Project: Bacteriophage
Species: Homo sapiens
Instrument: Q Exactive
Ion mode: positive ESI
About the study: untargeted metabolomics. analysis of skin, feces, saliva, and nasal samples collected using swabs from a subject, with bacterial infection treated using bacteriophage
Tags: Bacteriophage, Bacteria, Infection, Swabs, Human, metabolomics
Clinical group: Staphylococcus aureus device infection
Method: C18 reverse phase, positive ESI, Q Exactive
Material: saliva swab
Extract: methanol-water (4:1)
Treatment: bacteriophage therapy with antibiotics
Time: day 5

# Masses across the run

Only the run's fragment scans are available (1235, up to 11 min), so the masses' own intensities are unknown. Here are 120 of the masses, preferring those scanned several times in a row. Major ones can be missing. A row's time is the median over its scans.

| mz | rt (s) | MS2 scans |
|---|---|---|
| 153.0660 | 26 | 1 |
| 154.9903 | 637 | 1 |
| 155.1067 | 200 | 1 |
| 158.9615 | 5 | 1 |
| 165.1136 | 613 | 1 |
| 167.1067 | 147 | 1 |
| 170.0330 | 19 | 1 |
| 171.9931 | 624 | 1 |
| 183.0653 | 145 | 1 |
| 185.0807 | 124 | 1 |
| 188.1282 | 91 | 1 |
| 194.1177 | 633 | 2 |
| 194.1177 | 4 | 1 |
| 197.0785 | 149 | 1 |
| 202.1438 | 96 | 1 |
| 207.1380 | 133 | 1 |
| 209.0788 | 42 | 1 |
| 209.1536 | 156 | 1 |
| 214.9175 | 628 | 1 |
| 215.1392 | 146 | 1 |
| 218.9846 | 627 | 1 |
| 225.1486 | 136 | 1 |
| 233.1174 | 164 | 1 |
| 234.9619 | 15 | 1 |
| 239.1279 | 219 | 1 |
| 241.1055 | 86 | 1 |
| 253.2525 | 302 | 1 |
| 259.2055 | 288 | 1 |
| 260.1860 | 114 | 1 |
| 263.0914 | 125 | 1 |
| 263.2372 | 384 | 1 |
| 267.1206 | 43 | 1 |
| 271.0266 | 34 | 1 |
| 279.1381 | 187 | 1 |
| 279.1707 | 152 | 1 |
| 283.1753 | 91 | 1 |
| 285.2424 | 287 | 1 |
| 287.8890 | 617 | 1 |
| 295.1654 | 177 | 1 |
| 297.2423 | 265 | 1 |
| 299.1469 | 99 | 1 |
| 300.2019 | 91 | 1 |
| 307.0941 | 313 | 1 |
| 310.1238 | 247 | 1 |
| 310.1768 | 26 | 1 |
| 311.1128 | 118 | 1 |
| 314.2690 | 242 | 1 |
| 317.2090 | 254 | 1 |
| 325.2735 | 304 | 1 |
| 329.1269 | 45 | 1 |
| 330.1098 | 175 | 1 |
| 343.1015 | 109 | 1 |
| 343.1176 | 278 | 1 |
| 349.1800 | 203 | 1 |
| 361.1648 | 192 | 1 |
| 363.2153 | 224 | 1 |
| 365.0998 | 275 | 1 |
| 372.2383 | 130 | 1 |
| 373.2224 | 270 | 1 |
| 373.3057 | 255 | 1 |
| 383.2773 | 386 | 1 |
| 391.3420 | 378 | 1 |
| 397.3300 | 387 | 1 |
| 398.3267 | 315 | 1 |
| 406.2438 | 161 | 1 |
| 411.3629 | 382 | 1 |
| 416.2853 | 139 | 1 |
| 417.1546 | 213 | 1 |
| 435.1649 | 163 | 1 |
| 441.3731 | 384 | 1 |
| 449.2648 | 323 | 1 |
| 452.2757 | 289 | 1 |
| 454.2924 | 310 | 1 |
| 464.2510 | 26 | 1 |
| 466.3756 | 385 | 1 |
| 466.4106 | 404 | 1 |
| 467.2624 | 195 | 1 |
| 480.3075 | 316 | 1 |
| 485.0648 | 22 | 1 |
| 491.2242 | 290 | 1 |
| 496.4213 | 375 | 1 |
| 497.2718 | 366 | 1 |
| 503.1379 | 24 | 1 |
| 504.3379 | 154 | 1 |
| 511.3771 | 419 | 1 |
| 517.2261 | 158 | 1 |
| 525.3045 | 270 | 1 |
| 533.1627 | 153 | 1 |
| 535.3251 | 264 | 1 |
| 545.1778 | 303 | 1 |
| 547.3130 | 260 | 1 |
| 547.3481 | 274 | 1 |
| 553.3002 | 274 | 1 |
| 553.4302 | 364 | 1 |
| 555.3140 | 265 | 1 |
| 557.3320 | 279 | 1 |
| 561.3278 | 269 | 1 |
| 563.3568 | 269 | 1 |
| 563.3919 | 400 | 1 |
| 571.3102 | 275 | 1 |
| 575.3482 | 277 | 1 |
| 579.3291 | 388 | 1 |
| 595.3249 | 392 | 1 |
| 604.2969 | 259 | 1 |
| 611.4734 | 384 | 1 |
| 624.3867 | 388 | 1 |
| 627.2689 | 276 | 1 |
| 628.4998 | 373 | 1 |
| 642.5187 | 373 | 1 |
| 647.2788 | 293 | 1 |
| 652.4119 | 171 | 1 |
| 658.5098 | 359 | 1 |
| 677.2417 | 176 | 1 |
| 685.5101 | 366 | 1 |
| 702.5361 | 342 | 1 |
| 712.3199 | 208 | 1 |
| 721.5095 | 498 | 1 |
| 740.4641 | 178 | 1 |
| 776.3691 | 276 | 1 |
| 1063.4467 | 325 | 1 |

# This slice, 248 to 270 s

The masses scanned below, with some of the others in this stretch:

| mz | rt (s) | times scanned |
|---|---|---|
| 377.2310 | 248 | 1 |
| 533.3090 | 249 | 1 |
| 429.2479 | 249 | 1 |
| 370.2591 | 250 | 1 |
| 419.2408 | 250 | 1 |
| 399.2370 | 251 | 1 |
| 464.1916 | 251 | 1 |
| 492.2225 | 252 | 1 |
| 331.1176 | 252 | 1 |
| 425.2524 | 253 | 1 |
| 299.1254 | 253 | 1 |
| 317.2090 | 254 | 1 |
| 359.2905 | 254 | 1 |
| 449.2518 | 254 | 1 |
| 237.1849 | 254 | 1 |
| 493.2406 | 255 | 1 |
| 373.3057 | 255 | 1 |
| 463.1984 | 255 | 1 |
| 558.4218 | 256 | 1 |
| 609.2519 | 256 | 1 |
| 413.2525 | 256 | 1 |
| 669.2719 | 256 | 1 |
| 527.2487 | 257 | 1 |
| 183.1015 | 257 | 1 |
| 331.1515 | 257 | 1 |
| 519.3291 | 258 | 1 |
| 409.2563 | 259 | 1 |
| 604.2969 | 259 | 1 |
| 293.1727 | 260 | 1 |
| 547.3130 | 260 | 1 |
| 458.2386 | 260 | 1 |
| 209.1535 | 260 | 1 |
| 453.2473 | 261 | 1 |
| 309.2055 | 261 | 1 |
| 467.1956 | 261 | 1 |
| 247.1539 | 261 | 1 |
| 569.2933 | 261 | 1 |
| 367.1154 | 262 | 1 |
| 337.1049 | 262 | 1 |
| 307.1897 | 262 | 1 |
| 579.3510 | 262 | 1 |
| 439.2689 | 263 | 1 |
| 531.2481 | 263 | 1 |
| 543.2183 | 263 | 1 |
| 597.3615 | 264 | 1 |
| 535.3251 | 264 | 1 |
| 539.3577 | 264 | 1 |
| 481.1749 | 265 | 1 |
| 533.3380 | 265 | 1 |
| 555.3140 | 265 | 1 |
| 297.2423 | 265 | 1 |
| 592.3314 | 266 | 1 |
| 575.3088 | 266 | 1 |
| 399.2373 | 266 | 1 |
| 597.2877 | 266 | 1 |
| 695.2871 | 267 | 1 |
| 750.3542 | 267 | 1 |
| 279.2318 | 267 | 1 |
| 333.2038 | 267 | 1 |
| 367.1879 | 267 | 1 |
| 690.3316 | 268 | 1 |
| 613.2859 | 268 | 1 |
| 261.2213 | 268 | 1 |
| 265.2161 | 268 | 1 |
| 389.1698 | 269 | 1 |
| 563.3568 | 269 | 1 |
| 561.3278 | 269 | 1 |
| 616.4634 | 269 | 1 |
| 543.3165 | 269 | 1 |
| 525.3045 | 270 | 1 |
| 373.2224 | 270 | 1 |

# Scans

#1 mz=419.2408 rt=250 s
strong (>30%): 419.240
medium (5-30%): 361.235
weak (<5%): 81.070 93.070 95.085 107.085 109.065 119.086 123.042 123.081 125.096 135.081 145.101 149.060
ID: Ion C22H36NaO6+, likely [M+Na]+ of C22H36O6; structure open.
Assigned peaks: 81.070: C6H9+; 93.070: C7H9+; 95.085: C7H11+; 107.085: C8H11+; 109.065: C7H9O+; 119.086: C9H11+; 123.042: C5H8NaO2+; 123.081: C8H11O+; 125.096: C8H13O+; 135.081: C9H11O+; 145.101: C11H13+; 149.060: C9H9O2+; 361.235: C20H34NaO4+; 419.240: C22H36NaO6+ (precursor)
Possible structures for C22H36O6 [M+Na]+ (probability): 10-Hydroxy-18-methoxybetaenone, CCC(C)C1C(C)(O)C(=O)C2(O)CC(C)(O)CC(C)C2C1(C)C(=O)C=COC: 0.07; CCC1OC(=O)C(C)C(O)C(C)C2OC3(OC1(C)C=C3C)C(C)CC2(C)OC: 0.06; other: 0.87

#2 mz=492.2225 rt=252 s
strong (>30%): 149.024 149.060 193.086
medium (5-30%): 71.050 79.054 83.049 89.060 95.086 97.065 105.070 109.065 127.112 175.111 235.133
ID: Ion C25H34NO9+, likely [M+NH4]+ of C25H30O9; structure open.
Assigned peaks: 71.050: C4H7O+; 79.054: C6H7+; 83.049: C5H7O+; 89.060: C4H9O2+; 95.086: C7H11+; 97.065: C6H9O+; 105.070: C8H9+; 109.065: C7H9O+; 127.112: C8H15O+; 149.024: C8H5O3+; 149.060: C9H9O2+; 175.111: C12H15O+; 193.086: C11H13O3+; 235.133: C14H19O3+
Possible structures for C25H30O9 [M+NH4]+ (probability): O=C(OCCOCCOCCOCCOCCOC(=O)c1ccccc1)C(=O)c1ccccc1: 0.25; other: 0.75

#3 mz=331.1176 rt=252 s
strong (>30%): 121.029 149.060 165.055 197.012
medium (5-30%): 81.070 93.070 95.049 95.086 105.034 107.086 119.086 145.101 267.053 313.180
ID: Tentative composition C18H19O6+.
Assigned peaks: 81.070: C6H9+; 93.070: C7H9+; 95.049: C6H7O+; 95.086: C7H11+; 105.034: C7H5O+; 107.086: C8H11+; 119.086: C9H11+; 121.029: C7H5O2+; 145.101: C11H13+; 149.060: C9H9O2+; 165.055: C9H9O3+
Possible structures for C18H18O6 [M+H]+ (probability): O=C(OCCOCCOC(=O)c1ccc(O)cc1)c1ccccc1 (in silico): 0.09; O=C(OCCOCCOC(=O)c1ccccc1O)c1ccccc1 (in silico): 0.08; other: 0.83

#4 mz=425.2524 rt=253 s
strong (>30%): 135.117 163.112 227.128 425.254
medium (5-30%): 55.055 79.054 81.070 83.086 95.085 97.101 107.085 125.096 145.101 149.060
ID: Tentative composition C23H37O7+. A better scan would help confirm this.
Assigned peaks: 55.055: C4H7+; 79.054: C6H7+; 81.070: C6H9+; 83.086: C6H11+; 95.085: C7H11+; 97.101: C7H13+; 107.085: C8H11+; 125.096: C8H13O+; 135.117: C10H15+; 145.101: C11H13+; 149.060: C9H9O2+; 163.112: C11H15O+; 227.128: C12H19O4+; 425.254: C23H37O7+ (precursor)

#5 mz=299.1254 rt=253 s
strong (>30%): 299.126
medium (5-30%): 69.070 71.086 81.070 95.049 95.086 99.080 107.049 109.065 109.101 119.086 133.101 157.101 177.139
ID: Tentative composition C16H20NaO4+.
Assigned peaks: 69.070: C5H9+; 71.086: C5H11+; 81.070: C6H9+; 95.049: C6H7O+; 95.086: C7H11+; 99.080: C6H11O+; 107.049: C7H7O+; 109.065: C7H9O+; 109.101: C8H13+; 119.086: C9H11+; 133.101: C10H13+; 157.101: C12H13+; 299.126: C16H20NaO4+ (precursor)

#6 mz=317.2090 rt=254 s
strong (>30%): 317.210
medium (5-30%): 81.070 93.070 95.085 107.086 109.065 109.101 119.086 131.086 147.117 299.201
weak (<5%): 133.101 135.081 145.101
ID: A weak lead: FA 18:3;O, C18H30O3, [M+Na]+. Another ion of the same compound would help confirm this.
Assigned peaks: 81.070: C6H9+; 93.070: C7H9+; 95.085: C7H11+; 107.086: C8H11+; 109.065: C7H9O+; 109.101: C8H13+; 119.086: C9H11+; 131.086: C10H11+; 133.101: C10H13+; 135.081: C9H11O+; 145.101: C11H13+; 147.117: C11H15+; 317.210: C18H30NaO3+ (precursor)

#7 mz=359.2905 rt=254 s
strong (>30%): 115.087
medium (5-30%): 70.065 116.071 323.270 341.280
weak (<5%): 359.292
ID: [M+H]+ of C19H38N2O4; probably 3-hydroxytetradecanoyl ornithine, CCCCCCCCCCCC(O)CC(=O)NC(CCCN)C(=O)O or a near isomer. Class: Carboxylic acids and derivatives.
Assigned peaks: 70.065: C4H8N+; 115.087: C5H11N2O+; 116.071: C5H10NO2+; 323.270: C19H35N2O2+; 341.280: C19H37N2O3+; 359.292: C19H39N2O4+ (precursor)

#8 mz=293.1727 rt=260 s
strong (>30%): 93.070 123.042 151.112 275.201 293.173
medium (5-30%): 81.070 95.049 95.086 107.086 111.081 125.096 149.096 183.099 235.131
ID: Tentative composition C15H26NaO4+. The call may need more than this one scan.
Assigned peaks: 81.070: C6H9+; 93.070: C7H9+; 95.049: C6H7O+; 95.086: C7H11+; 107.086: C8H11+; 111.081: C7H11O+; 123.042: C5H8NaO2+; 125.096: C8H13O+; 149.096: C10H13O+; 151.112: C10H15O+; 183.099: C8H16NaO3+; 235.131: C12H20NaO3+; 293.173: C15H26NaO4+ (precursor)

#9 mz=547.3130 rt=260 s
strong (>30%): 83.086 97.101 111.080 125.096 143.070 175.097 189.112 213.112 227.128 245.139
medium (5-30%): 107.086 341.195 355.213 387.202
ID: Tentative composition C27H47O11+.
Assigned peaks: 83.086: C6H11+; 97.101: C7H13+; 107.086: C8H11+; 111.080: C7H11O+; 125.096: C8H13O+; 143.070: C7H11O3+; 175.097: C8H15O4+; 189.112: C9H17O4+; 213.112: C11H17O4+; 227.128: C12H19O4+; 245.139: C12H21O5+; 355.213: C19H31O6+; 387.202: C19H31O8+

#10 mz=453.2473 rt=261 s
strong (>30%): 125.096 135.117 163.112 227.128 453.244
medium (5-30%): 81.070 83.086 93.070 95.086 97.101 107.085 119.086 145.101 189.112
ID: The ion at 227.128 would be the monomer if this is a proton-bound dimer. By mass alone: 163.112 C11H15O+, 145.101 C11H13+, 135.117 C10H15+, 125.096 C8H13O+, 119.086 C9H11+, 107.085 C8H11+, 97.101 C7H13+, 95.086 C7H11+, 93.070 C7H9+, 83.086 C6H11+, 81.070 C6H9+. Candidate ion formulas, none certain: C24H37O8+ 0.34. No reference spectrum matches.

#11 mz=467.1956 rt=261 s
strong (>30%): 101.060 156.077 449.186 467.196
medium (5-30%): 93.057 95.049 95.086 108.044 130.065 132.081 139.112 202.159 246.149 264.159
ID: Mass differences fit H2O to 449.186. Candidate ion formulas, none certain: C22H24FN8O3+ 0.56; C21H31N4O6S+ 0.37. If right, neutral C22H23FN8O3, [M+H]+. If C22H24FN8O3+: assigned product ions: 449.186 C22H22FN8O2+, 202.159 C14H20N+, 156.077 C6H10N3O2+, 139.112 C9H15O+, 132.081 C9H10N+, 130.065 C9H8N+, 108.044 C6H6NO+, 101.060 C5H9O2+, 95.086 C7H11+, 95.049 C6H7O+. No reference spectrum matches.

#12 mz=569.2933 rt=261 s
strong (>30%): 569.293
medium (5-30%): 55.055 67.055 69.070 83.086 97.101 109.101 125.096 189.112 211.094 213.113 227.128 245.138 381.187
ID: Tentative composition C27H46NaO11+.
Assigned peaks: 55.055: C4H7+; 67.055: C5H7+; 69.070: C5H9+; 83.086: C6H11+; 97.101: C7H13+; 109.101: C8H13+; 125.096: C8H13O+; 189.112: C9H17O4+; 211.094: C9H16NaO4+; 213.113: C11H17O4+; 227.128: C12H19O4+; 245.138: C12H21O5+; 381.187: C18H30NaO7+; 569.293: C27H46NaO11+ (precursor)

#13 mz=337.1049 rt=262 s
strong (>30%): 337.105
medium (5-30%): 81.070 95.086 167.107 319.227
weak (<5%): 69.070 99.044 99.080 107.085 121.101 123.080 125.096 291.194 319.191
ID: Tentative composition C18H18NaO5+. A better scan would help confirm this.
Assigned peaks: 69.070: C5H9+; 81.070: C6H9+; 95.086: C7H11+; 99.044: C5H7O2+; 99.080: C6H11O+; 107.085: C8H11+; 121.101: C9H13+; 123.080: C8H11O+; 125.096: C8H13O+; 167.107: C10H15O2+; 337.105: C18H18NaO5+ (precursor)

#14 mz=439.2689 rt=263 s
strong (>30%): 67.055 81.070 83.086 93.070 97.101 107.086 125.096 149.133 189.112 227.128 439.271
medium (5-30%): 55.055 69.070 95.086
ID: Tentative composition C24H39O7+.
Assigned peaks: 55.055: C4H7+; 67.055: C5H7+; 69.070: C5H9+; 81.070: C6H9+; 83.086: C6H11+; 93.070: C7H9+; 95.086: C7H11+; 97.101: C7H13+; 107.086: C8H11+; 125.096: C8H13O+; 149.133: C11H17+; 189.112: C9H17O4+; 227.128: C12H19O4+; 439.271: C24H39O7+ (precursor)

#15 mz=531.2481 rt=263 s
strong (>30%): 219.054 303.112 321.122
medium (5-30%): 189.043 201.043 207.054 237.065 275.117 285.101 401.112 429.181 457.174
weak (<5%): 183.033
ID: Candidate ion formulas, none certain: C23H39N4O8S+ 0.16. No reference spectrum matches.

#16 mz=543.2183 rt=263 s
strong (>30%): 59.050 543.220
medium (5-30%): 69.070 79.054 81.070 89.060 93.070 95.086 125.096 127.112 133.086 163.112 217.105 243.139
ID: Tentative composition C27H36NaO10+. A better scan would help confirm this.
Assigned peaks: 59.050: C3H7O+; 69.070: C5H9+; 79.054: C6H7+; 81.070: C6H9+; 89.060: C4H9O2+; 93.070: C7H9+; 95.086: C7H11+; 125.096: C8H13O+; 127.112: C8H15O+; 133.086: C6H13O3+; 163.112: C11H15O+; 217.105: C8H18NaO5+; 243.139: C16H19O2+; 543.220: C27H36NaO10+ (precursor)

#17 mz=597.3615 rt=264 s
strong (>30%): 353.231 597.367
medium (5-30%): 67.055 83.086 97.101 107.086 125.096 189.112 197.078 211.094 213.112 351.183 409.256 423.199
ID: By mass alone: 125.096 C8H13O+, 107.086 C8H11+, 97.101 C7H13+, 83.086 C6H11+, 67.055 C5H7+. No formula scored well. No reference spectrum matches.

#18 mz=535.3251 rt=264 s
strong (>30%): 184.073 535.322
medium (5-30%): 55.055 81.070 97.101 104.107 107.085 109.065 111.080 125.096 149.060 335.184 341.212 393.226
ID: By mass alone: 125.096 C8H13O+, 111.080 C7H11O+, 109.065 C7H9O+, 107.085 C8H11+, 104.107 C5H14NO+, 97.101 C7H13+, 81.070 C6H9+, 55.055 C4H7+. Often a marker: 104.107 (choline); isomers are possible. No formula scored well. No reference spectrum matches.

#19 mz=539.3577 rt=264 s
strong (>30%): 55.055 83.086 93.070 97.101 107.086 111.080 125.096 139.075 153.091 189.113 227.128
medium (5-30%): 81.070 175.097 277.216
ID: Tentative composition C30H51O8+. A better scan would help confirm this.
Assigned peaks: 55.055: C4H7+; 81.070: C6H9+; 83.086: C6H11+; 93.070: C7H9+; 97.101: C7H13+; 107.086: C8H11+; 111.080: C7H11O+; 125.096: C8H13O+; 139.075: C8H11O2+; 153.091: C9H13O2+; 175.097: C8H15O4+; 189.113: C9H17O4+; 227.128: C12H19O4+; 277.216: C18H29O2+

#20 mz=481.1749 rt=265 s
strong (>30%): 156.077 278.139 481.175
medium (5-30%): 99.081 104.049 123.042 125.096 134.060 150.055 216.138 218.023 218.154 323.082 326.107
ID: Ion C21H29N4O7S+, likely [M+H]+ of C21H28N4O7S; structure open.
Assigned peaks: 99.081: C6H11O+; 104.049: C7H6N+; 125.096: C8H13O+; 134.060: C8H8NO+; 150.055: C8H8NO2+; 156.077: C6H10N3O2+; 216.138: C14H18NO+; 218.154: C14H20NO+; 278.139: C15H20NO4+; 323.082: C13H15N4O4S+; 326.107: C15H20NO5S+; 481.175: C21H29N4O7S+ (precursor)

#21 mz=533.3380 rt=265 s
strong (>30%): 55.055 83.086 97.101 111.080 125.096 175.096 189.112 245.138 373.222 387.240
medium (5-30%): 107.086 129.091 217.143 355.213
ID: By mass alone: 129.091 C7H13O2+, 125.096 C8H13O+, 111.080 C7H11O+, 107.086 C8H11+, 97.101 C7H13+, 83.086 C6H11+, 55.055 C4H7+. No formula scored well. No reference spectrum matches.

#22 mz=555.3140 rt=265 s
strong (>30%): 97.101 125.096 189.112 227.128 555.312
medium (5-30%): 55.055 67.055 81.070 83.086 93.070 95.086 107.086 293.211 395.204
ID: Tentative composition C27H48NaO10+.
Assigned peaks: 55.055: C4H7+; 67.055: C5H7+; 81.070: C6H9+; 83.086: C6H11+; 93.070: C7H9+; 95.086: C7H11+; 97.101: C7H13+; 107.086: C8H11+; 125.096: C8H13O+; 189.112: C9H17O4+; 227.128: C12H19O4+; 293.211: C18H29O3+; 395.204: C19H32NaO7+; 555.312: C27H48NaO10+ (precursor)

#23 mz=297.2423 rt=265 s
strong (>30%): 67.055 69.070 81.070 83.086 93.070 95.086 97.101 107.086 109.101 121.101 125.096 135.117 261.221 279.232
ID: A weak lead: FA 18:1;O2, C18H34O4, [M+H-H2O]+.
Assigned peaks: 67.055: C5H7+; 69.070: C5H9+; 81.070: C6H9+; 83.086: C6H11+; 93.070: C7H9+; 95.086: C7H11+; 97.101: C7H13+; 107.086: C8H11+; 109.101: C8H13+; 121.101: C9H13+; 125.096: C8H13O+; 135.117: C10H15+; 261.221: C18H29O+; 279.232: C18H31O2+

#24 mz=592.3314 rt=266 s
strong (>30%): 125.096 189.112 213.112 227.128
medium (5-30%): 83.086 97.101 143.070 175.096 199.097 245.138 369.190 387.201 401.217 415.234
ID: Tentative composition C28H50NO12+.
Assigned peaks: 83.086: C6H11+; 97.101: C7H13+; 125.096: C8H13O+; 143.070: C7H11O3+; 175.096: C8H15O4+; 189.112: C9H17O4+; 199.097: C10H15O4+; 213.112: C11H17O4+; 227.128: C12H19O4+; 245.138: C12H21O5+; 369.190: C19H29O7+; 387.201: C19H31O8+; 401.217: C20H33O8+; 415.234: C21H35O8+

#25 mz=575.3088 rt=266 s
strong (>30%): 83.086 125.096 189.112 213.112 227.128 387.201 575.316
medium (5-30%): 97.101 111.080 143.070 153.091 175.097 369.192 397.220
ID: Tentative composition C28H47O12+.
Assigned peaks: 83.086: C6H11+; 97.101: C7H13+; 111.080: C7H11O+; 125.096: C8H13O+; 143.070: C7H11O3+; 153.091: C9H13O2+; 175.097: C8H15O4+; 189.112: C9H17O4+; 213.112: C11H17O4+; 227.128: C12H19O4+; 369.192: C19H29O7+; 387.201: C19H31O8+

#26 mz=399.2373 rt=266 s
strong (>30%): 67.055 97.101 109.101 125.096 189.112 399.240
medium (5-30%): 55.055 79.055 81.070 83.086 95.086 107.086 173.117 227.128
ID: Ion C21H35O7+, likely [M+H]+ of C21H34O7; structure open.
Assigned peaks: 55.055: C4H7+; 67.055: C5H7+; 79.055: C6H7+; 81.070: C6H9+; 83.086: C6H11+; 95.086: C7H11+; 97.101: C7H13+; 107.086: C8H11+; 109.101: C8H13+; 125.096: C8H13O+; 173.117: C9H17O3+; 189.112: C9H17O4+; 227.128: C12H19O4+; 399.240: C21H35O7+ (precursor)

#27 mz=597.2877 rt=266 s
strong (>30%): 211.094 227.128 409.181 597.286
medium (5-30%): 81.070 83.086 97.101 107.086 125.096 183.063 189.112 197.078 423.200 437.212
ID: Tentative composition C28H46NaO12+.
Assigned peaks: 81.070: C6H9+; 83.086: C6H11+; 97.101: C7H13+; 107.086: C8H11+; 125.096: C8H13O+; 183.063: C7H12NaO4+; 189.112: C9H17O4+; 197.078: C8H14NaO4+; 211.094: C9H16NaO4+; 227.128: C12H19O4+; 423.200: C20H32NaO8+; 597.286: C28H46NaO12+ (precursor)

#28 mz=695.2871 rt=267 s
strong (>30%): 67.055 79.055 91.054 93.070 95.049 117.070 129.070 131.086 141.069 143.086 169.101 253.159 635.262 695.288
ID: Ion C32H48NaO15+, likely [M+Na]+ of C32H48O15; structure open. Another ion of the same compound would help confirm this.
Assigned peaks: 67.055: C5H7+; 79.055: C6H7+; 91.054: C7H7+; 93.070: C7H9+; 95.049: C6H7O+; 117.070: C9H9+; 129.070: C10H9+; 131.086: C10H11+; 141.069: C11H9+; 143.086: C11H11+; 169.101: C13H13+; 253.159: C18H21O+; 695.288: C32H48NaO15+ (precursor)

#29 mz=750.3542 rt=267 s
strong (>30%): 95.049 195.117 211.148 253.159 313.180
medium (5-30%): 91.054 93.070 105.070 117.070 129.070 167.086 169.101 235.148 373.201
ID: Ion C34H56NO17+, likely [M+NH4]+ of C34H52O17; structure open.
Assigned peaks: 91.054: C7H7+; 93.070: C7H9+; 95.049: C6H7O+; 105.070: C8H9+; 117.070: C9H9+; 129.070: C10H9+; 167.086: C13H11+; 169.101: C13H13+; 195.117: C15H15+; 211.148: C16H19+; 235.148: C18H19+; 253.159: C18H21O+; 313.180: C20H25O3+; 373.201: C22H29O5+

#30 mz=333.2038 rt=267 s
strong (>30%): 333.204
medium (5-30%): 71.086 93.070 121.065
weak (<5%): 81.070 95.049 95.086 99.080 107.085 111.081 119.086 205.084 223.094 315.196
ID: Tentative composition C18H30NaO4+.
Assigned peaks: 71.086: C5H11+; 81.070: C6H9+; 93.070: C7H9+; 95.049: C6H7O+; 95.086: C7H11+; 99.080: C6H11O+; 107.085: C8H11+; 111.081: C7H11O+; 119.086: C9H11+; 121.065: C8H9O+; 205.084: C10H14NaO3+; 223.094: C10H16NaO4+; 333.204: C18H30NaO4+ (precursor)

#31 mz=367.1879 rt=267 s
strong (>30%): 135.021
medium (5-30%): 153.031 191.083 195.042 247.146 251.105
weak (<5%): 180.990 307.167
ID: Candidate ion formulas, none certain: C16H32O7P+ 0.66; C21H28NaO4+ 0.19. If right, neutral C16H31O7P, [M+H]+. If C16H32O7P+: fragment formulas: 307.167 C14H28O5P+, 251.105 C10H20O5P+, 247.146 C12H24O3P+, 195.042 C6H12O5P+, 191.083 C8H16O3P+, 180.990 C4H6O6P+, 153.031 C4H10O4P+, 135.021 C4H8O3P+. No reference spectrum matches.

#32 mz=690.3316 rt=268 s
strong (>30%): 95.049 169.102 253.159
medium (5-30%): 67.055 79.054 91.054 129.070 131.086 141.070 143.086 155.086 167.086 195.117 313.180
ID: Comes out with scan 28, and the two masses fit one molecule, C32H48O15, as [M+Na]+ there and [M+NH4]+ here. So this ion is probably C32H52NO15+.
Assigned peaks: 67.055: C5H7+; 79.054: C6H7+; 91.054: C7H7+; 95.049: C6H7O+; 129.070: C10H9+; 131.086: C10H11+; 141.070: C11H9+; 143.086: C11H11+; 155.086: C12H11+; 167.086: C13H11+; 169.102: C13H13+; 195.117: C15H15+; 253.159: C18H21O+; 313.180: C20H25O3+

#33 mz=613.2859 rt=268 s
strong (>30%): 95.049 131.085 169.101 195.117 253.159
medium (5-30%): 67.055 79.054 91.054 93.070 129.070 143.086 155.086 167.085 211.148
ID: Candidate ion formulas, none certain: C30H45O13+ 0.84. If right, neutral C30H44O13, [M+H]+. If C30H45O13+: fragments: 253.159 C18H21O+, 211.148 C16H19+, 195.117 C15H15+, 169.101 C13H13+, 167.085 C13H11+, 155.086 C12H11+, 143.086 C11H11+, 131.085 C10H11+, 129.070 C10H9+, 95.049 C6H7O+, 93.070 C7H9+, 91.054 C7H7+, 79.054 C6H7+, 67.055 C5H7+. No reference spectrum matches.

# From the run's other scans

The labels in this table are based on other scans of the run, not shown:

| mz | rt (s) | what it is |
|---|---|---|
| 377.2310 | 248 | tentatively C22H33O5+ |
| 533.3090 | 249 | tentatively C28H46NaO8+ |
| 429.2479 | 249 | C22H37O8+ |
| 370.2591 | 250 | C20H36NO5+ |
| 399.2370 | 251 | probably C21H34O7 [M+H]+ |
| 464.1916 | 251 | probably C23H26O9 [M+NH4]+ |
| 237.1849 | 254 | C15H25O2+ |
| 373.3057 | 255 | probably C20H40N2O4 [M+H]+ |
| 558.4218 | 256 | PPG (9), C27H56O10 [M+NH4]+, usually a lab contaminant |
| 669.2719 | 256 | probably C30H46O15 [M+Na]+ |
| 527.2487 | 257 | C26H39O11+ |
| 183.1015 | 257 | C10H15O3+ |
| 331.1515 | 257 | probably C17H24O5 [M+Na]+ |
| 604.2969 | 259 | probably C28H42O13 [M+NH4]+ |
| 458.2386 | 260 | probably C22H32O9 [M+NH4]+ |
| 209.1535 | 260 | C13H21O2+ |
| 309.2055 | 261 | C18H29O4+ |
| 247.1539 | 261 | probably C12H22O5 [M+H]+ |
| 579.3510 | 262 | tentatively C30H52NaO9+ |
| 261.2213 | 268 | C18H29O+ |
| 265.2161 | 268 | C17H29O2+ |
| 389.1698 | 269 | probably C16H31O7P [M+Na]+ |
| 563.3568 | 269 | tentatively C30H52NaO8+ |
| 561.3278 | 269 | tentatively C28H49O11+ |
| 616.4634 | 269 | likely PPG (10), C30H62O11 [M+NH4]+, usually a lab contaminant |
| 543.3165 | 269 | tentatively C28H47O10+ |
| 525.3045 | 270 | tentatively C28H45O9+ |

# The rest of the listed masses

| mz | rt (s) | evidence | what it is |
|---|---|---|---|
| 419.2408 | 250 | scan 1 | probably C22H36O6 [M+Na]+ |
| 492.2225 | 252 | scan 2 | probably C25H30O9 [M+NH4]+ |
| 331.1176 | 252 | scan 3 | tentatively C18H19O6+ |
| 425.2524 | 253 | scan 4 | tentatively C23H37O7+ |
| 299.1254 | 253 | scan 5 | tentatively C16H20NaO4+ |
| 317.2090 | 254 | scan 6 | tentatively FA 18:3;O, C18H30O3 [M+Na]+ |
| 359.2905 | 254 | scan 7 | likely 3-hydroxytetradecanoyl ornithine or an isomer, C19H38N2O4 [M+H]+ |
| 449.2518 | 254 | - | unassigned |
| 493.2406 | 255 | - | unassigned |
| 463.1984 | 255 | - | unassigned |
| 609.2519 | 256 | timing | probably [M+Na]+ of the molecule that gives 604.2969 (C28H42O13) |
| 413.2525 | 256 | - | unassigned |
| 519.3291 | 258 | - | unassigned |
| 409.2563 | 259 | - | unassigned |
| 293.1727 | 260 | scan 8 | tentatively C15H26NaO4+ |
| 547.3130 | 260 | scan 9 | tentatively C27H47O11+ |
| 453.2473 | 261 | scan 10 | unassigned |
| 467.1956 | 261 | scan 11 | unassigned |
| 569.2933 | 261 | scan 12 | tentatively C27H46NaO11+ |
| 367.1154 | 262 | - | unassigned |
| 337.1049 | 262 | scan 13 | tentatively C18H18NaO5+ |
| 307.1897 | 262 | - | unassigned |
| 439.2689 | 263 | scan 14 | tentatively C24H39O7+ |
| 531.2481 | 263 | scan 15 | unassigned |
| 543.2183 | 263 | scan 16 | tentatively C27H36NaO10+ |
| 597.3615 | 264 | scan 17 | unassigned |
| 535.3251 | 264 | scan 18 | unassigned |
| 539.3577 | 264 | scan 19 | tentatively C30H51O8+ |
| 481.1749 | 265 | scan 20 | probably C21H28N4O7S [M+H]+ |
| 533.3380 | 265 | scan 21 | unassigned |
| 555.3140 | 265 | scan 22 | tentatively C27H48NaO10+ |
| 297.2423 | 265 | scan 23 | tentatively FA 18:1;O2, C18H34O4 [M+H-H2O]+ |
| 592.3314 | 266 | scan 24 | tentatively C28H50NO12+ |
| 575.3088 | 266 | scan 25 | tentatively C28H47O12+ |
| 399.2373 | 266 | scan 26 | probably C21H34O7 [M+H]+ |
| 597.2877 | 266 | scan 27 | tentatively C28H46NaO12+ |
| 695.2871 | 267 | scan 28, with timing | probably [M+Na]+ of the molecule that gives 690.3316 (C32H48O15) |
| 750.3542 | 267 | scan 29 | probably C34H52O17 [M+NH4]+ |
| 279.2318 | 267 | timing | probably [M+H-2H2O]+ of the molecule that gives 297.2423 (tentatively FA 18:1;O2) |
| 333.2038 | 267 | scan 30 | tentatively C18H30NaO4+ |
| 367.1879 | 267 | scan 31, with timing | probably [M+H]+ of the molecule that gives 389.1698 (C16H31O7P) |
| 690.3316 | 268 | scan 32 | probably C32H48O15 [M+NH4]+ |
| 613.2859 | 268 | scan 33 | unassigned |
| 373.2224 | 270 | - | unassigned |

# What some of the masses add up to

- At 259 s, 2 masses probably come from one molecule, C28H42O13: 604.2969 [M+NH4]+ and 609.2519 [M+Na]+.
- At 265 s, 2 masses probably come from one molecule, tentatively FA 18:1;O2 (C18H34O4): 297.2423 [M+H-H2O]+ and 279.2318 [M+H-2H2O]+.
- At 268 s, 2 masses probably come from one molecule, C32H48O15: 690.3316 [M+NH4]+ and 695.2871 [M+Na]+.
- At 269 s, 2 masses probably come from one molecule, C16H31O7P: 389.1698 [M+Na]+ and 367.1879 [M+H]+.